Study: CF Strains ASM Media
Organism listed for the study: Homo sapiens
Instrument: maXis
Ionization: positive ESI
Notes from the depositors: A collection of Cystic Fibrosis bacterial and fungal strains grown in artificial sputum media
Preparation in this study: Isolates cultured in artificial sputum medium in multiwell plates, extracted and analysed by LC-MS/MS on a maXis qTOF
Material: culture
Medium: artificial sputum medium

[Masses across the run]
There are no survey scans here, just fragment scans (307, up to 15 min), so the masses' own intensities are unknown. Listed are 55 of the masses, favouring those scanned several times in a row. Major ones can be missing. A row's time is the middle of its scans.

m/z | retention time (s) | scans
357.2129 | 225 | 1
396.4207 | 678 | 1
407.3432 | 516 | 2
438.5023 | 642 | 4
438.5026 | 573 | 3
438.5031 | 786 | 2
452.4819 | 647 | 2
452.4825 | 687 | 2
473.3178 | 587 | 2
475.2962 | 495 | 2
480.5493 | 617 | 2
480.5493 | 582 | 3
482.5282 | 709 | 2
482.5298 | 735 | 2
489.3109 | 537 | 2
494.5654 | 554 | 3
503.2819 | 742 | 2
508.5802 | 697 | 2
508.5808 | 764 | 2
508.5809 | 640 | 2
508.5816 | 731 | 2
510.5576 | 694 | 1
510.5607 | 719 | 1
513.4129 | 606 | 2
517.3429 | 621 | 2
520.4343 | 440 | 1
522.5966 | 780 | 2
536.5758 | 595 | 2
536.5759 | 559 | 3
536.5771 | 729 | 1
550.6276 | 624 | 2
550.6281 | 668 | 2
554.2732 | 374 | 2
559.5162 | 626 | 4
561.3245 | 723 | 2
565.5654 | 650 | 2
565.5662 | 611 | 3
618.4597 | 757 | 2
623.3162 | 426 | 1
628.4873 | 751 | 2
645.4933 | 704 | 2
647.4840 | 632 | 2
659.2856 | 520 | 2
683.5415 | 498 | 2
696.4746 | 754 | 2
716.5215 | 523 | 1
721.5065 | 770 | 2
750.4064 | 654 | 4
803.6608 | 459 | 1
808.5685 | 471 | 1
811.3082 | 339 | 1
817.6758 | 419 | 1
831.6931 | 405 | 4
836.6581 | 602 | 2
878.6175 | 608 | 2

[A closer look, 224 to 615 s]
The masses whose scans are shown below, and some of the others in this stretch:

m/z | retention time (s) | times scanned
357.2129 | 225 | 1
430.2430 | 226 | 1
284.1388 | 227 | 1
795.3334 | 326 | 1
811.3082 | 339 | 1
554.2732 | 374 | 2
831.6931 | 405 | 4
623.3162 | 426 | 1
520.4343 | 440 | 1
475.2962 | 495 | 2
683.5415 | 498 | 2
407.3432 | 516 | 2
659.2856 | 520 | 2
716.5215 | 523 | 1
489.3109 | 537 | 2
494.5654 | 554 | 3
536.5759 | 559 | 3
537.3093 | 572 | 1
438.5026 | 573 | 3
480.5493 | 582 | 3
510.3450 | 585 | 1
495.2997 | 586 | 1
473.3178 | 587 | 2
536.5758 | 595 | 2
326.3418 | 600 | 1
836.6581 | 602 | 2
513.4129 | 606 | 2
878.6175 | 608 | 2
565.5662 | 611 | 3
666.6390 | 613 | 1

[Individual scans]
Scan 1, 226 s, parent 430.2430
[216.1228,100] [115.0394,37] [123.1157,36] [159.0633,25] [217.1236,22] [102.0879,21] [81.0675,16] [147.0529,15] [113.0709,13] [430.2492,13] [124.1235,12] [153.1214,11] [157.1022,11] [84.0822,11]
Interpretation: Tentative composition C21H36NO8+. Estimated probability 0.57.
Fragment ions: 84.0822: C5H10N+ | 115.0394: C5H7O3+ | 123.1157: C9H15+ | 157.1022: C12H13+ | 216.1228: C10H18NO4+

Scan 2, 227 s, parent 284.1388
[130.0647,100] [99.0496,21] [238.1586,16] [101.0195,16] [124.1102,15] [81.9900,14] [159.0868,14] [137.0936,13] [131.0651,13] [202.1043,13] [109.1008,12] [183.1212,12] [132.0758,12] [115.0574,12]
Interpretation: Tentatively cyclo(L-Trp-L-Pro), O=C1NC(Cc2c[nH]c3ccccc23)C(=O)N2CCCC12 or a related isomer (C16H17N3O2, [M+H]+). Some main peaks are unassigned, so the spectrum may be mixed.

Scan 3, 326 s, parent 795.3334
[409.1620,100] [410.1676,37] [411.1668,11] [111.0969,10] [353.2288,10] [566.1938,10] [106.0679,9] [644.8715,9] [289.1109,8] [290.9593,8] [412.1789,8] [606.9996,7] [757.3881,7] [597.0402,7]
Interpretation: Tentative composition C44H52NaO12+. Another ion of the same compound would help confirm this. Estimated probability 0.51.
Fragment ions: 289.1109: C9H21O10+

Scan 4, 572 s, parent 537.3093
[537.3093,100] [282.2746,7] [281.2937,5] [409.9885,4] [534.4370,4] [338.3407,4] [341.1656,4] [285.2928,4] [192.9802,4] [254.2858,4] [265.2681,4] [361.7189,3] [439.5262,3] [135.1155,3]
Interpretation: Tentative composition C31H47NaO4P+. Another ion of the same compound would help confirm this.

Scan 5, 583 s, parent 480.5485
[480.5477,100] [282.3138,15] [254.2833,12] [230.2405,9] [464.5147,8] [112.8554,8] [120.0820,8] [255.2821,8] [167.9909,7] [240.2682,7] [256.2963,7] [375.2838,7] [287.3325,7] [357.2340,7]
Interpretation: Tentative composition C33H70N+. A better scan would help confirm this.

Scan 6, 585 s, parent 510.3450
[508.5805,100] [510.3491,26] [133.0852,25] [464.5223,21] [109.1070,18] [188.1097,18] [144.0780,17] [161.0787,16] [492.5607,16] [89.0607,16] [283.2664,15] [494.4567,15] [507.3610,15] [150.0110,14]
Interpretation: Fragments with one fitting formula: 89.0607 C4H9O2+. Often a marker: 89.0607 (polyethylene glycol unit); isomers are possible.

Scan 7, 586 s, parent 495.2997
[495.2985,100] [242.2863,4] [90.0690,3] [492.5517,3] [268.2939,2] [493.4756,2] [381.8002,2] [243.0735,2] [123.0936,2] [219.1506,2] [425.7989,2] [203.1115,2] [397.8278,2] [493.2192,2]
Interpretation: Ion formula C29H45NaO3P+; adduct and structure open. Another ion of the same compound would help confirm this.

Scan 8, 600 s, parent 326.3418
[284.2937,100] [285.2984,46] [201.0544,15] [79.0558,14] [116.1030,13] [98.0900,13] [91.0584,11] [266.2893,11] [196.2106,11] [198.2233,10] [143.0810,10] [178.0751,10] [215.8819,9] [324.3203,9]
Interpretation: Tentative composition C21H44NO+.

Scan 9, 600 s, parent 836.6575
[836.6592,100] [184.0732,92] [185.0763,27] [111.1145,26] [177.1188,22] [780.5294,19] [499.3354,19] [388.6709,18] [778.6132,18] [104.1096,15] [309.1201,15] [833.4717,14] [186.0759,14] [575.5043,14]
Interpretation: Tentative composition C49H91NO7P+. A better scan would help confirm this.

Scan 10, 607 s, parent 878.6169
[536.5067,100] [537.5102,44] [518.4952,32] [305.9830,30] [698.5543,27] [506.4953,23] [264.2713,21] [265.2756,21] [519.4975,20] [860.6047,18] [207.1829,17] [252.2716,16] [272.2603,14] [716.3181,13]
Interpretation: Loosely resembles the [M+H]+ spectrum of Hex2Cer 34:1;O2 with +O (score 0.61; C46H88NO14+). Precursor loses H2O to 860.6047, C6H12O6 to 698.5543.

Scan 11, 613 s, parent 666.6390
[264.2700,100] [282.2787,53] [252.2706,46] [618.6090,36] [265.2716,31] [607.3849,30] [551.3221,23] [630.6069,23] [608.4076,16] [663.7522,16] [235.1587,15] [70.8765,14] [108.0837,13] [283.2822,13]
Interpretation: Likely the lipid Cer 42:1;O3 (C42H83NO4, [M+H]+). Some main peaks are unassigned, so the spectrum may be mixed.

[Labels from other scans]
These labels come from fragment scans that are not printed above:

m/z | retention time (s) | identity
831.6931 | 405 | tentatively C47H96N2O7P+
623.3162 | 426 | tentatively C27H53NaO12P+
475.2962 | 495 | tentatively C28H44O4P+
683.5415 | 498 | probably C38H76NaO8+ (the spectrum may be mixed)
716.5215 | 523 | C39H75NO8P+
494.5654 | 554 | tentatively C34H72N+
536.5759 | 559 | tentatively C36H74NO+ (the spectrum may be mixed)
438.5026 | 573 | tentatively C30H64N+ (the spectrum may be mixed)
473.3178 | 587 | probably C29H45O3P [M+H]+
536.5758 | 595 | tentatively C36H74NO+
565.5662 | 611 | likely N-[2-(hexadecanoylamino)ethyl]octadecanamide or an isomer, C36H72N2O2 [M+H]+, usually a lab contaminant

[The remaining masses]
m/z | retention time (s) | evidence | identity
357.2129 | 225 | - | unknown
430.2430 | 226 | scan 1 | tentatively C21H36NO8+
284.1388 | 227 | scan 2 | tentatively cyclo(L-Trp-L-Pro) or an isomer, C16H17N3O2 [M+H]+ (the spectrum may be mixed)
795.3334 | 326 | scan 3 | tentatively C44H52NaO12+
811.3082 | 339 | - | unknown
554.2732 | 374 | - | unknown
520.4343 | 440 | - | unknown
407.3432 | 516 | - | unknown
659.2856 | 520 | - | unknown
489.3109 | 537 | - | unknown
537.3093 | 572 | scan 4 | tentatively C31H47NaO4P+
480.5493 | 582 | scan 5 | tentatively C33H70N+
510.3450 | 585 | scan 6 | unknown
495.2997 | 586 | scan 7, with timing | probably [M+Na]+ of the molecule that gives 473.3178 (C29H45O3P)
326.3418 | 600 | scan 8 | tentatively C21H44NO+
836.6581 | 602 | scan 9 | tentatively C49H91NO7P+
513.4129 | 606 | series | probably a PEG-type polymer or detergent, in a series with steps of C2H4O
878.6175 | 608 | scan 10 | unknown
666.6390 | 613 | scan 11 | likely Cer 42:1;O3, C42H83NO4 [M+H]+ (the spectrum may be mixed)

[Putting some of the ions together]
- At 587 s, 2 masses probably come from one molecule, C29H45O3P: 473.3178 [M+H]+ and 495.2997 [M+Na]+.